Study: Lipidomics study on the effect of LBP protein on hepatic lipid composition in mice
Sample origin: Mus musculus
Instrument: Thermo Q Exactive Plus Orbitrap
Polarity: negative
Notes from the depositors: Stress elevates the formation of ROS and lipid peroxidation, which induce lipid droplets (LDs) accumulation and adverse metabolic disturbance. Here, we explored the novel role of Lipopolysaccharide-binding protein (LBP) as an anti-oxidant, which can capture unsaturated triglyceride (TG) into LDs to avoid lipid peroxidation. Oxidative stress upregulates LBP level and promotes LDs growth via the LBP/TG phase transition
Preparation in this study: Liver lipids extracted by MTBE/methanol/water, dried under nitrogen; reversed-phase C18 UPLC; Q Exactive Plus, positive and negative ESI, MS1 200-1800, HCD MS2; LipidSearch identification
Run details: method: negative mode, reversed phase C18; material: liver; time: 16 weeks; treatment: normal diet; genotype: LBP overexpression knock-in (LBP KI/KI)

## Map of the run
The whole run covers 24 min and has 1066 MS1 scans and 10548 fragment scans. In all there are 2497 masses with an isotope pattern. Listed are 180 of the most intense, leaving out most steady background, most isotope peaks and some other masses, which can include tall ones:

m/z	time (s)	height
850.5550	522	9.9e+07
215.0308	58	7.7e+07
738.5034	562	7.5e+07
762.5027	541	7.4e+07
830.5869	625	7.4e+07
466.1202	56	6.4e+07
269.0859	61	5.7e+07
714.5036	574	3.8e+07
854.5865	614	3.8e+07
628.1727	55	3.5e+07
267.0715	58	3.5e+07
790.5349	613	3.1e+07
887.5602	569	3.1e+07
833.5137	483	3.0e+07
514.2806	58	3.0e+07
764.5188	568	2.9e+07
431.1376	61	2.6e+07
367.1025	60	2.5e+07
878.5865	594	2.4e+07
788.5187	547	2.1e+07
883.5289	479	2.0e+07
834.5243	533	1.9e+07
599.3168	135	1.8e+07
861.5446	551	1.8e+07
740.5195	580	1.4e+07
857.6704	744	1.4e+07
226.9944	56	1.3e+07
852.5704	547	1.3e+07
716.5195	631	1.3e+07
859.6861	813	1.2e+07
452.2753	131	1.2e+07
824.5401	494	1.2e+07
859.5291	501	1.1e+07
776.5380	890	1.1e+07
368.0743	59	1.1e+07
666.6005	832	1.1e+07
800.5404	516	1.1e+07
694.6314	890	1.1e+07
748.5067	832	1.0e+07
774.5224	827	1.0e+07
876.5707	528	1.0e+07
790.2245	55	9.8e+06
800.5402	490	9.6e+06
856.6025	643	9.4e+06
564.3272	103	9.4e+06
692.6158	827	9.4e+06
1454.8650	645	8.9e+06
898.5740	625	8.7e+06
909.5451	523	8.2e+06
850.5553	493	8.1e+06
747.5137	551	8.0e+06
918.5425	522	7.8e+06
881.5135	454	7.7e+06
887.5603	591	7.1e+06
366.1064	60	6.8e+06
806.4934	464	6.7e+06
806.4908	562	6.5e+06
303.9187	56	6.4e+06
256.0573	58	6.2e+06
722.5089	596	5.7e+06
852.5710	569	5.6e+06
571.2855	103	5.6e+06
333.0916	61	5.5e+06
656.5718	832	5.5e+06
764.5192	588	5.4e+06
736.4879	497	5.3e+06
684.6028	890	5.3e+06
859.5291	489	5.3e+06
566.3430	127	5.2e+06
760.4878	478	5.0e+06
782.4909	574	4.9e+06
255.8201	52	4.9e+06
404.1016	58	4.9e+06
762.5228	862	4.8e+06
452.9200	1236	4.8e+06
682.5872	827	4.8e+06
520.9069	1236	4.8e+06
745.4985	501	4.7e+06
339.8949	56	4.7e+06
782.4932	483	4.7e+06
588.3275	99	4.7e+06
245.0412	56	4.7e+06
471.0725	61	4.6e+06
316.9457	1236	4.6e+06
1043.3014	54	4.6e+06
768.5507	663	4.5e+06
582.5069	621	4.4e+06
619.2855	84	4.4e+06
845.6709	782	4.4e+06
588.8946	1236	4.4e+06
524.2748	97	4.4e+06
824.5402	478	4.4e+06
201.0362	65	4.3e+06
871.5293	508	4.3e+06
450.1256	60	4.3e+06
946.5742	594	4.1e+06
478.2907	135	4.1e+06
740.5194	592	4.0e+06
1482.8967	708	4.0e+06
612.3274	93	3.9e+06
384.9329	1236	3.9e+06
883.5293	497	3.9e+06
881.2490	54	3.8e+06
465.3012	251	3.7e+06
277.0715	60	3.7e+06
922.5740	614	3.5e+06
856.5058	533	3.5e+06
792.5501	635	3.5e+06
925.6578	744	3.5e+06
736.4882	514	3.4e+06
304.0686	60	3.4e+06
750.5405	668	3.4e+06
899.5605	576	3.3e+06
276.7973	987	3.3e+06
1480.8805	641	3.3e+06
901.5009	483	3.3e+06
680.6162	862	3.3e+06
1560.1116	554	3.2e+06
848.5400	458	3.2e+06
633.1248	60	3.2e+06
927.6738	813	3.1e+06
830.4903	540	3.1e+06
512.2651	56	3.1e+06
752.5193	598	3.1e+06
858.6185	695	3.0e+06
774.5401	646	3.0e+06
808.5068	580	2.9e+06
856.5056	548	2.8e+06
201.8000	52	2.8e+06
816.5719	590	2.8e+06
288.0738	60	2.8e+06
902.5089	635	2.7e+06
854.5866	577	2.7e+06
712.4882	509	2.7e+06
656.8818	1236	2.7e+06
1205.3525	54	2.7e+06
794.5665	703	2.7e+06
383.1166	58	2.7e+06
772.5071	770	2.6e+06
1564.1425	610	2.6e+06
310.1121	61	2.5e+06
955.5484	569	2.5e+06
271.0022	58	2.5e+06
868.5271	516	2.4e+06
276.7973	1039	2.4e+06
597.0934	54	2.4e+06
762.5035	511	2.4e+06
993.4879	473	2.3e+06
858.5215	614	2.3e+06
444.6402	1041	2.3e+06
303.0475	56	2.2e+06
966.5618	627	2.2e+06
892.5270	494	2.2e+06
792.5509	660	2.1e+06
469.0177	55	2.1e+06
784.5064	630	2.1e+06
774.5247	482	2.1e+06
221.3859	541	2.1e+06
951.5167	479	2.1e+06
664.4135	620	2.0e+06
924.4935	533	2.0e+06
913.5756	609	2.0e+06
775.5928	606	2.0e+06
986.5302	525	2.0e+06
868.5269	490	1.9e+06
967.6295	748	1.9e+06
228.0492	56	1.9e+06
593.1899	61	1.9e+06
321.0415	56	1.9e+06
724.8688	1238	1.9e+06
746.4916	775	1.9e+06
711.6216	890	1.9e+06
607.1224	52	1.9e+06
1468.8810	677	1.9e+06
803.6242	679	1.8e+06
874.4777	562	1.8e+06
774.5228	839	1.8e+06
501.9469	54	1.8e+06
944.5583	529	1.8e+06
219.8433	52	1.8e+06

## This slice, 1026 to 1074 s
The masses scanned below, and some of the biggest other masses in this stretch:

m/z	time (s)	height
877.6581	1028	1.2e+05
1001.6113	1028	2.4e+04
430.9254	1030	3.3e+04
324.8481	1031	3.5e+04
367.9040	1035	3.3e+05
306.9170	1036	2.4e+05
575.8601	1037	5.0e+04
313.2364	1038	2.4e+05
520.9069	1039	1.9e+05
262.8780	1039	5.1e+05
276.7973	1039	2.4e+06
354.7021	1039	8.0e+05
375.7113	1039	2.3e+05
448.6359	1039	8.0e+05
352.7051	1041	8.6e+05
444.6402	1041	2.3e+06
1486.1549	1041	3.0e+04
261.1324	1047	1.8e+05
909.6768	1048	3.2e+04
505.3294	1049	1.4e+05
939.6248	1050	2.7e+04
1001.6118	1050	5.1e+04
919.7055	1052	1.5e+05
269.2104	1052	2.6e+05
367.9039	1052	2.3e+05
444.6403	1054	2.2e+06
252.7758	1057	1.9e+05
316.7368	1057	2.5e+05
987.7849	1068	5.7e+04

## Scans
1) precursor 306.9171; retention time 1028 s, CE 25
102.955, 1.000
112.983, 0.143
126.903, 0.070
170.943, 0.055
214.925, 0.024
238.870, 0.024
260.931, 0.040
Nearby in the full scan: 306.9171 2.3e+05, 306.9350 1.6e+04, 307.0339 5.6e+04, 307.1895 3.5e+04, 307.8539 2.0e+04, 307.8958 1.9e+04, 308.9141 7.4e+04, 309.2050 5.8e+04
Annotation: Reads as inorganic or metal-containing ion. Estimated probability 0.80.

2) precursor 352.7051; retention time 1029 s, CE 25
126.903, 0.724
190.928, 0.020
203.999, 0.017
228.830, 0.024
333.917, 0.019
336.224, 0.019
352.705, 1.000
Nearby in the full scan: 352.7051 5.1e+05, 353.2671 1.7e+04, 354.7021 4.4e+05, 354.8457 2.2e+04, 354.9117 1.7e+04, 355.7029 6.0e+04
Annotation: Reads as inorganic or metal-containing ion. A better scan would help confirm this. Estimated probability 0.78.

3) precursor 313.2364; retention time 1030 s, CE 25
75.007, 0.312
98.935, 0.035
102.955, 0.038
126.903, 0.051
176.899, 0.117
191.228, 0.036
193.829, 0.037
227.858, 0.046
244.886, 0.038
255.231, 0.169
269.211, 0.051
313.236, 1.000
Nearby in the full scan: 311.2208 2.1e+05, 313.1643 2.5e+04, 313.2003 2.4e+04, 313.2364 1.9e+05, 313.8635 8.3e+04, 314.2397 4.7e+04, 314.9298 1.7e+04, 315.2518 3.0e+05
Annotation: Tentative composition C18H33O4-.

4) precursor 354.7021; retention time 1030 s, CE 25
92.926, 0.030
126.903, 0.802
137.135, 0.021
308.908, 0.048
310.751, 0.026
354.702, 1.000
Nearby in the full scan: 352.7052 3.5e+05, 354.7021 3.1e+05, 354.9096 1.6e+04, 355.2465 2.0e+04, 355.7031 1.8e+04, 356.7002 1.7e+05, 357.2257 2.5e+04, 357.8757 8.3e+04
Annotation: Reads as inorganic or metal-containing ion. Estimated probability 0.80.

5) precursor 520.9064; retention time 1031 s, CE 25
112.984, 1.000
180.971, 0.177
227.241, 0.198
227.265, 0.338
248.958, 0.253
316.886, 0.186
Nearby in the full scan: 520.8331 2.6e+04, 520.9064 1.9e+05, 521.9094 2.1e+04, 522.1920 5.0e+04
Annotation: Reads as inorganic or metal-containing ion. Estimated probability 0.80.

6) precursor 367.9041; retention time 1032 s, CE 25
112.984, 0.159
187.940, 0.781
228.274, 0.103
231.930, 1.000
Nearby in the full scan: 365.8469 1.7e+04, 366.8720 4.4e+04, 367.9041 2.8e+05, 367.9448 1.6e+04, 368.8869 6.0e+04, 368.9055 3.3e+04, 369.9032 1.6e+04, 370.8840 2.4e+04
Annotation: Reads as inorganic or metal-containing ion. Estimated probability 0.80.

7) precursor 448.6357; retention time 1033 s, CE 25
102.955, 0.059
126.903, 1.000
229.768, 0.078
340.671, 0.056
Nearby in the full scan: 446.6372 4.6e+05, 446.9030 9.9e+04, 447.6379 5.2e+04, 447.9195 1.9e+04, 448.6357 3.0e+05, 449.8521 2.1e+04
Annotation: Reads as inorganic or metal-containing ion. Estimated probability 0.65.

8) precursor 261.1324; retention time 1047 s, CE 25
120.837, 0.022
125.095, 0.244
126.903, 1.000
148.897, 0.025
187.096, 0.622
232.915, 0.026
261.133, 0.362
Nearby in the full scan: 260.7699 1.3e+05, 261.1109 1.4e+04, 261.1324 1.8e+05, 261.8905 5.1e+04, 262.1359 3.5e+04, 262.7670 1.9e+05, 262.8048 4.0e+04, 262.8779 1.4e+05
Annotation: Tentative composition C12H21O6-. A better scan would help confirm this.

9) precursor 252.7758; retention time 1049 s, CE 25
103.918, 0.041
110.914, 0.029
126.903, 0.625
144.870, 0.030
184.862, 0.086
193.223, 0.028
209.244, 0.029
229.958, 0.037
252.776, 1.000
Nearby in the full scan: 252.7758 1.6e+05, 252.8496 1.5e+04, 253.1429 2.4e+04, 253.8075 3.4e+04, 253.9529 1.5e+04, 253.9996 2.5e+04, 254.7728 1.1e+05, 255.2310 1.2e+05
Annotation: Reads as inorganic or metal-containing ion. Estimated probability 0.80.

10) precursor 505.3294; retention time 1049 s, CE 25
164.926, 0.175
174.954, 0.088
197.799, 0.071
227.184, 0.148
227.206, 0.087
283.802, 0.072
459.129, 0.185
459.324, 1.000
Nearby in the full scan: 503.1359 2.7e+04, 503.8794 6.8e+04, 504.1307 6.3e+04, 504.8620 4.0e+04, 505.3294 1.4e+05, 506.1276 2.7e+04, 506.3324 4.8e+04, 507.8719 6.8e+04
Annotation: Tentative composition C33H45O4-. A better scan would help confirm this. Estimated probability 0.80.
Peaks: m/z 459.324 C32H43O2- (CH2O2 lost)

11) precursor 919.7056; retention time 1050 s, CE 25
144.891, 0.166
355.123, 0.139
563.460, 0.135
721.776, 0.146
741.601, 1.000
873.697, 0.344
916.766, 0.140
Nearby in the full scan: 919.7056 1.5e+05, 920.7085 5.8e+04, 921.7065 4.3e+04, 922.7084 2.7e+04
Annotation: Tentative composition C50H100N2O10P-. This ion alone may not settle the call. Estimated probability 0.72.
Peaks: m/z 873.697 C49H98N2O8P- (CH2O2 lost); m/z 563.460 C30H63N2O7-

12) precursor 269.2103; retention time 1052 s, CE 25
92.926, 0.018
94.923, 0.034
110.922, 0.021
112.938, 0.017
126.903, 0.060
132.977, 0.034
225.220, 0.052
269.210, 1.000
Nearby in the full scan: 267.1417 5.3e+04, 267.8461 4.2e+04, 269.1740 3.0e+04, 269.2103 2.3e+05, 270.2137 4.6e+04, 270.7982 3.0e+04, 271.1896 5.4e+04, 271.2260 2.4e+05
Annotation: Tentative composition C16H29O3-. A better scan would help confirm this.

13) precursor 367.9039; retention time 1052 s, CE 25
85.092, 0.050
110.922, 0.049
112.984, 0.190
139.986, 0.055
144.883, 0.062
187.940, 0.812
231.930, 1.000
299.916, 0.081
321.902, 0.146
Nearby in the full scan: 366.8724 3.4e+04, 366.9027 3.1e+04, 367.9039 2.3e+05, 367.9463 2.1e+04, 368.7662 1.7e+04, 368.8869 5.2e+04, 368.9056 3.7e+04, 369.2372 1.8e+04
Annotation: Reads as inorganic or metal-containing ion. Estimated probability 0.80.

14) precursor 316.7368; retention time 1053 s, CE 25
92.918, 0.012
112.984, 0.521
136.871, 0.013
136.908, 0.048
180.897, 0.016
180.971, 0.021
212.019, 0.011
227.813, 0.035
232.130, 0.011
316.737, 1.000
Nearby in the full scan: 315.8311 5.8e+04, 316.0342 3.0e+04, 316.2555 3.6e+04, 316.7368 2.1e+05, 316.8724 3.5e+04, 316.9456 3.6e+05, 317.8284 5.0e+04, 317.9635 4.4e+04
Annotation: Reads as inorganic or metal-containing ion. Estimated probability 0.80. The spectrum may be mixed.

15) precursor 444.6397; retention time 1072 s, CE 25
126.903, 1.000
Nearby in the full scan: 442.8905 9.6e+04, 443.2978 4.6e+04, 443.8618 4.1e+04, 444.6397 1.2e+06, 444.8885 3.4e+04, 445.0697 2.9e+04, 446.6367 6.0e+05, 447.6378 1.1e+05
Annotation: Reads as inorganic or metal-containing ion. Estimated probability 0.65.

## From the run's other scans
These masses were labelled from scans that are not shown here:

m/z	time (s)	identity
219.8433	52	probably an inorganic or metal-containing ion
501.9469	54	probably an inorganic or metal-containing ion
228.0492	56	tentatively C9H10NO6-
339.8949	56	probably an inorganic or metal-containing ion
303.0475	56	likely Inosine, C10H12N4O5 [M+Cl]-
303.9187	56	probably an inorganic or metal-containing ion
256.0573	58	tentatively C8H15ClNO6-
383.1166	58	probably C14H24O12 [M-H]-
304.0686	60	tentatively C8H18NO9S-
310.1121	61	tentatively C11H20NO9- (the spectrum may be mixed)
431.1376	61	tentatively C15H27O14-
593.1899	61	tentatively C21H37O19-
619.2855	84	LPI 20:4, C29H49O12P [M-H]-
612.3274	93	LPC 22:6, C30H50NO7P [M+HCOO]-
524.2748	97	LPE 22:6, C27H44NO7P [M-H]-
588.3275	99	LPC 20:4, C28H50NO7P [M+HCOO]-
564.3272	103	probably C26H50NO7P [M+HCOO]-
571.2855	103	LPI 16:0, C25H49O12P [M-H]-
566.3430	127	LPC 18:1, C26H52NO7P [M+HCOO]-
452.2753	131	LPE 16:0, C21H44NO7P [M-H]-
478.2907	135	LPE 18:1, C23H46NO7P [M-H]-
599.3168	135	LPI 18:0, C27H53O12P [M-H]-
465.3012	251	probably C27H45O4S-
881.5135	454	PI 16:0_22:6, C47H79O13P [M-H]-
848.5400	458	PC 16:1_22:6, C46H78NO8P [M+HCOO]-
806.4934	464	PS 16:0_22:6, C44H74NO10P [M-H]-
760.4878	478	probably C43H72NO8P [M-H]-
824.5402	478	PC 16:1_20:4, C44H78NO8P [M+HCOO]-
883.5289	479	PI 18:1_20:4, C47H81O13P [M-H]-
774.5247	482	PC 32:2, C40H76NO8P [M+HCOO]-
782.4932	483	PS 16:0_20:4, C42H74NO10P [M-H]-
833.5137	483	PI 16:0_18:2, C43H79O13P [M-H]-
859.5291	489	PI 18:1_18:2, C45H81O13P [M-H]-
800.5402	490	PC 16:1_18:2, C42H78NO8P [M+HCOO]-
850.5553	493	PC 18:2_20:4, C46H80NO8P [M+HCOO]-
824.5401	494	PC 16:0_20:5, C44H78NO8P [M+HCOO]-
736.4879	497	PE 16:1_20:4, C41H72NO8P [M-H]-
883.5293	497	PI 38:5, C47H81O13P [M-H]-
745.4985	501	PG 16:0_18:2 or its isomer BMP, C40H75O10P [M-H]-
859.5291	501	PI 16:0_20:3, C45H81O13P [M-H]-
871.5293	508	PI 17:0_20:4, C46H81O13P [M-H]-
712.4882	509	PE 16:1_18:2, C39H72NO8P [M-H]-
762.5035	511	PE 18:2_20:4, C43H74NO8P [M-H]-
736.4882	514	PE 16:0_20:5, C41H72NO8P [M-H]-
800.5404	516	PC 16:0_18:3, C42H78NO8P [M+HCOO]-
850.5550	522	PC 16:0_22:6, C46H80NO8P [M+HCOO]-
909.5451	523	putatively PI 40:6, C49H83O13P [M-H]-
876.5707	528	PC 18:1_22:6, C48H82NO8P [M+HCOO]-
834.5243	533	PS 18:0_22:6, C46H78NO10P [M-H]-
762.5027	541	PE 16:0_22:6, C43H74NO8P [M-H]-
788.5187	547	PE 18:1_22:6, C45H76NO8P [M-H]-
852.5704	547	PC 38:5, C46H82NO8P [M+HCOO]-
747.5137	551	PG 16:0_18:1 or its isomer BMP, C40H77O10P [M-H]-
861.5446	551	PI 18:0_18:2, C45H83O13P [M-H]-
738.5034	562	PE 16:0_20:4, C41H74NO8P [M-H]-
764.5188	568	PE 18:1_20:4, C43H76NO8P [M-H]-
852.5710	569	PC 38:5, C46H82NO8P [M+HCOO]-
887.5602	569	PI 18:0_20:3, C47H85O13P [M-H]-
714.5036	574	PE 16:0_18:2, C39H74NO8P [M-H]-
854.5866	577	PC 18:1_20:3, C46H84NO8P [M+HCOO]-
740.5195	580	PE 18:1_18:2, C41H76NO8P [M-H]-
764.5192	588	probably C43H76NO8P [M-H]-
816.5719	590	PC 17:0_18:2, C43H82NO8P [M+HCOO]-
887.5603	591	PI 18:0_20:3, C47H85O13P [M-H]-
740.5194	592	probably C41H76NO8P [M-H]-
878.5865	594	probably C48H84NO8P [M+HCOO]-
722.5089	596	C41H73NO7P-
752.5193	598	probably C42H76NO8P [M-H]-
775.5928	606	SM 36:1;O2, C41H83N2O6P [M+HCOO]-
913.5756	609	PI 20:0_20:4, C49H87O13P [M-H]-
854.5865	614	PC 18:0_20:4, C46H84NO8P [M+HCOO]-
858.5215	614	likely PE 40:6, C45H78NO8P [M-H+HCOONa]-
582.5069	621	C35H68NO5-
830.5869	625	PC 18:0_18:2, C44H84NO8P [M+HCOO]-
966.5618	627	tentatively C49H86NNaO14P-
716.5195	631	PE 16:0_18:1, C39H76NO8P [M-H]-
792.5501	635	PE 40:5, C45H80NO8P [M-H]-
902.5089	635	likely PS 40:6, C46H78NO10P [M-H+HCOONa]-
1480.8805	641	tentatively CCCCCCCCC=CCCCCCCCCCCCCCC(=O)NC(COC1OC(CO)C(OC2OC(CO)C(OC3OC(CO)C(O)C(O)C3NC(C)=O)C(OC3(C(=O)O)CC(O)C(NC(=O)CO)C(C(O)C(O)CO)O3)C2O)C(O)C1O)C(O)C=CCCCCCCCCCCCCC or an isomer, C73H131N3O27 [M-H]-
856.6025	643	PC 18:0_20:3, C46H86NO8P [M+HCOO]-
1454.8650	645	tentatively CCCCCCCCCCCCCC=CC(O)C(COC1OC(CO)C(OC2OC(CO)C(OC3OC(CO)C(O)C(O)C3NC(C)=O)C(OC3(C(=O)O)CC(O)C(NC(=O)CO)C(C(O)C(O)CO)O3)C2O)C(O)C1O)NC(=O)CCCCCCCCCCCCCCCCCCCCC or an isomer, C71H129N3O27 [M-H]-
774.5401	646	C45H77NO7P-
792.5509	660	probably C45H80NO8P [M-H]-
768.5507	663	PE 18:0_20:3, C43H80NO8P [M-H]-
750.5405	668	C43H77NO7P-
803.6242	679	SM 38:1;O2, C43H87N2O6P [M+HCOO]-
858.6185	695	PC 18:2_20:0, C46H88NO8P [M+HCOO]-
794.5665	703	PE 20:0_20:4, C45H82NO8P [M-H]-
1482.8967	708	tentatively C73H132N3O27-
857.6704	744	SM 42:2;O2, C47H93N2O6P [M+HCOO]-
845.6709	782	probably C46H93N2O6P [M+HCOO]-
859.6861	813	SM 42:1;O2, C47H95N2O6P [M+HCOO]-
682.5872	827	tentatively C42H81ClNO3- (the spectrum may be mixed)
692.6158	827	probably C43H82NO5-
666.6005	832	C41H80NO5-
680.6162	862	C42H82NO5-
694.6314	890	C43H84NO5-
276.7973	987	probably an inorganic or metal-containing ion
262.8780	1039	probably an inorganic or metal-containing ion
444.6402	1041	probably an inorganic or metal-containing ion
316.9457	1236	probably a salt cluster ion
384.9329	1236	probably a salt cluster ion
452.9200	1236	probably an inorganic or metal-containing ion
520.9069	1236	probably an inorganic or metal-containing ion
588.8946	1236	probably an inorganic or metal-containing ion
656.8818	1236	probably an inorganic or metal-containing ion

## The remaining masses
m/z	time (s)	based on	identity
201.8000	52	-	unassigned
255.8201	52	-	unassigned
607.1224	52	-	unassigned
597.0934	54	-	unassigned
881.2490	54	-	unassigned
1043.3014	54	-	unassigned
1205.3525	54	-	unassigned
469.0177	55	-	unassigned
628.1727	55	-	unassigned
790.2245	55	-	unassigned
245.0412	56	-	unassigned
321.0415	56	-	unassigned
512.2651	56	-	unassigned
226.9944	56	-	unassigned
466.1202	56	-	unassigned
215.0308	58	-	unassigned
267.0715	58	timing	probably [M-H]- of the molecule that gives 303.0475 (likely Inosine)
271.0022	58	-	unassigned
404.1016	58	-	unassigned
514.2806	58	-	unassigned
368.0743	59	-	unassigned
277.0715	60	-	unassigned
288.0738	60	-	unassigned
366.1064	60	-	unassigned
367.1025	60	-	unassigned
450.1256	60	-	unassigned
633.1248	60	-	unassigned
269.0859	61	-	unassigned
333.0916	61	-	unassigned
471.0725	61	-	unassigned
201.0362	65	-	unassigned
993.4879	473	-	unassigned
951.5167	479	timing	probably [M-H+HCOONa]- of the molecule that gives 883.5289 (PI 18:1_20:4)
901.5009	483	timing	probably [M-H+HCOONa]- of the molecule that gives 833.5137 (PI 16:0_18:2)
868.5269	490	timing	probably [M+HCOO+HCOONa]- of the molecule that gives 800.5402 (PC 16:1_18:2)
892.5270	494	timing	probably [M+HCOO+HCOONa]- of the molecule that gives 824.5401 (PC 16:0_20:5)
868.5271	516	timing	probably [M+HCOO+HCOONa]- of the molecule that gives 800.5404 (PC 16:0_18:3)
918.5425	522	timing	probably [M+HCOO+HCOONa]- of the molecule that gives 850.5550 (PC 16:0_22:6)
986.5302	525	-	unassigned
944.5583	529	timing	probably [M+HCOO+HCOONa]- of the molecule that gives 876.5707 (PC 18:1_22:6)
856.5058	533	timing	probably [M+Na-2H]- of the molecule that gives 834.5243 (PS 18:0_22:6)
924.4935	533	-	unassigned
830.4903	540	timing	probably [M-H+HCOONa]- of the molecule that gives 762.5027 (PE 16:0_22:6)
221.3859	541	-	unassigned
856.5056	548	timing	probably [M-H+HCOONa]- of the molecule that gives 788.5187 (PE 18:1_22:6)
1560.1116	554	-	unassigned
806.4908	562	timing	probably [M-H+HCOONa]- of the molecule that gives 738.5034 (PE 16:0_20:4)
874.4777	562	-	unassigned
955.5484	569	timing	probably [M-H+HCOONa]- of the molecule that gives 887.5602 (PI 18:0_20:3)
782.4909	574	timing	probably [M-H+HCOONa]- of the molecule that gives 714.5036 (PE 16:0_18:2)
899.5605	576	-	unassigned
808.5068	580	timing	probably [M-H+HCOONa]- of the molecule that gives 740.5195 (PE 18:1_18:2)
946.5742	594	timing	probably [M+HCOO+HCOONa]- of the molecule that gives 878.5865 (C48H84NO8P)
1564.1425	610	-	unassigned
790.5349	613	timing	probably [M-H]- of the molecule that gives 858.5215 (likely PE 40:6)
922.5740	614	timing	probably [M+HCOO+HCOONa]- of the molecule that gives 854.5865 (PC 18:0_20:4)
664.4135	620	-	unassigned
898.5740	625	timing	probably [M+HCOO+HCOONa]- of the molecule that gives 830.5869 (PC 18:0_18:2)
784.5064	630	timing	probably [M-H+HCOONa]- of the molecule that gives 716.5195 (PE 16:0_18:1)
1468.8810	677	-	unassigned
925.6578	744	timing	probably [M+HCOO+HCOONa]- of the molecule that gives 857.6704 (SM 42:2;O2)
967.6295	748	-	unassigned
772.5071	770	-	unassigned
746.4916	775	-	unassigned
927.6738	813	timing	probably [M+HCOO+HCOONa]- of the molecule that gives 859.6861 (SM 42:1;O2)
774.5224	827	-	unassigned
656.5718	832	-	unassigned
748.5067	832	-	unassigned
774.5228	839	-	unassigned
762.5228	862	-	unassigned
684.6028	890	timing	probably [M+Cl]- of the molecule that gives 694.6314 (C42H83NO3)
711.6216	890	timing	probably [M+NO3]- of the molecule that gives 694.6314 (C42H83NO3)
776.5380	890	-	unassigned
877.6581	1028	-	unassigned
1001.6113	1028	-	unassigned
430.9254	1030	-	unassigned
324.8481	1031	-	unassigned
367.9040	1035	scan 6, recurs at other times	probably an inorganic or metal-containing ion (perhaps background, or a peak's tail)
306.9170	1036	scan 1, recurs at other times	probably an inorganic or metal-containing ion (perhaps background, or a peak's tail)
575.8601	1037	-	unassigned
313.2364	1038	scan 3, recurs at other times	tentatively C18H33O4- (perhaps background, or a peak's tail)
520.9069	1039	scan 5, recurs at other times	probably an inorganic or metal-containing ion (perhaps background, or a peak's tail)
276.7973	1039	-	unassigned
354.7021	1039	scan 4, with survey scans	probably an isotope peak of 352.7051
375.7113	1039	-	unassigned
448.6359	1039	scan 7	probably an inorganic or metal-containing ion
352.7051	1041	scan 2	probably an inorganic or metal-containing ion
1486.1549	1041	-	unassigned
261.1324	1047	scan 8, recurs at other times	tentatively C12H21O6- (perhaps background, or a peak's tail)
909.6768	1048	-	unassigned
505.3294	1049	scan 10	tentatively C33H45O4-
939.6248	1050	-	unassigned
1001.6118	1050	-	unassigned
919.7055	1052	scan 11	tentatively C50H100N2O10P-
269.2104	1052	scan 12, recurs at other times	tentatively C16H29O3- (perhaps background, or a peak's tail)
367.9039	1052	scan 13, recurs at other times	probably an inorganic or metal-containing ion (perhaps background, or a peak's tail)
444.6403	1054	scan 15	probably an inorganic or metal-containing ion
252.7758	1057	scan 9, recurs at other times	probably an inorganic or metal-containing ion (perhaps background, or a peak's tail)
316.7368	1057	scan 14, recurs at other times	probably an inorganic or metal-containing ion (perhaps background, or a peak's tail)
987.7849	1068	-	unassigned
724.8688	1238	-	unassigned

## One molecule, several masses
- At 56 s, 2 masses probably come from one molecule, likely Inosine (C10H12N4O5): 303.0475 [M+Cl]- and 267.0715 [M-H]-.
- At 479 s, 2 masses probably come from one molecule, PI 18:1_20:4 (C47H81O13P): 883.5289 [M-H]- and 951.5167 [M-H+HCOONa]-.
- At 483 s, 2 masses probably come from one molecule, PI 16:0_18:2 (C43H79O13P): 833.5137 [M-H]- and 901.5009 [M-H+HCOONa]-.
- At 490 s, 2 masses probably come from one molecule, PC 16:1_18:2 (C42H78NO8P): 800.5402 [M+HCOO]- and 868.5269 [M+HCOO+HCOONa]-.
- At 494 s, 2 masses probably come from one molecule, PC 16:0_20:5 (C44H78NO8P): 824.5401 [M+HCOO]- and 892.5270 [M+HCOO+HCOONa]-.
- At 516 s, 2 masses probably come from one molecule, PC 16:0_18:3 (C42H78NO8P): 800.5404 [M+HCOO]- and 868.5271 [M+HCOO+HCOONa]-.
- At 522 s, 2 masses probably come from one molecule, PC 16:0_22:6 (C46H80NO8P): 850.5550 [M+HCOO]- and 918.5425 [M+HCOO+HCOONa]-.
- At 528 s, 2 masses probably come from one molecule, PC 18:1_22:6 (C48H82NO8P): 876.5707 [M+HCOO]- and 944.5583 [M+HCOO+HCOONa]-.
- At 533 s, 2 masses probably come from one molecule, PS 18:0_22:6 (C46H78NO10P): 834.5243 [M-H]- and 856.5058 [M+Na-2H]-.
- At 541 s, 2 masses probably come from one molecule, PE 16:0_22:6 (C43H74NO8P): 762.5027 [M-H]- and 830.4903 [M-H+HCOONa]-.
- At 547 s, 2 masses probably come from one molecule, PE 18:1_22:6 (C45H76NO8P): 788.5187 [M-H]- and 856.5056 [M-H+HCOONa]-.
- At 562 s, 2 masses probably come from one molecule, PE 16:0_20:4 (C41H74NO8P): 738.5034 [M-H]- and 806.4908 [M-H+HCOONa]-.
- At 569 s, 2 masses probably come from one molecule, PI 18:0_20:3 (C47H85O13P): 887.5602 [M-H]- and 955.5484 [M-H+HCOONa]-.
- At 574 s, 2 masses probably come from one molecule, PE 16:0_18:2 (C39H74NO8P): 714.5036 [M-H]- and 782.4909 [M-H+HCOONa]-.
- At 580 s, 2 masses probably come from one molecule, PE 18:1_18:2 (C41H76NO8P): 740.5195 [M-H]- and 808.5068 [M-H+HCOONa]-.
- At 594 s, 2 masses probably come from one molecule, C48H84NO8P: 878.5865 [M+HCOO]- and 946.5742 [M+HCOO+HCOONa]-.
- At 614 s, 2 masses probably come from one molecule, PC 18:0_20:4 (C46H84NO8P): 854.5865 [M+HCOO]- and 922.5740 [M+HCOO+HCOONa]-.
- At 614 s, 2 masses probably come from one molecule, likely PE 40:6 (C45H78NO8P): 858.5215 [M-H+HCOONa]- and 790.5349 [M-H]-.
- At 625 s, 2 masses probably come from one molecule, PC 18:0_18:2 (C44H84NO8P): 830.5869 [M+HCOO]- and 898.5740 [M+HCOO+HCOONa]-.
- At 631 s, 2 masses probably come from one molecule, PE 16:0_18:1 (C39H76NO8P): 716.5195 [M-H]- and 784.5064 [M-H+HCOONa]-.
- At 744 s, 2 masses probably come from one molecule, SM 42:2;O2 (C47H93N2O6P): 857.6704 [M+HCOO]- and 925.6578 [M+HCOO+HCOONa]-.
- At 813 s, 2 masses probably come from one molecule, SM 42:1;O2 (C47H95N2O6P): 859.6861 [M+HCOO]- and 927.6738 [M+HCOO+HCOONa]-.
- At 890 s, 3 masses probably come from one molecule, C42H83NO3: 694.6314 [M+HCOO]-, 684.6028 [M+Cl]- and 711.6216 [M+NO3]-.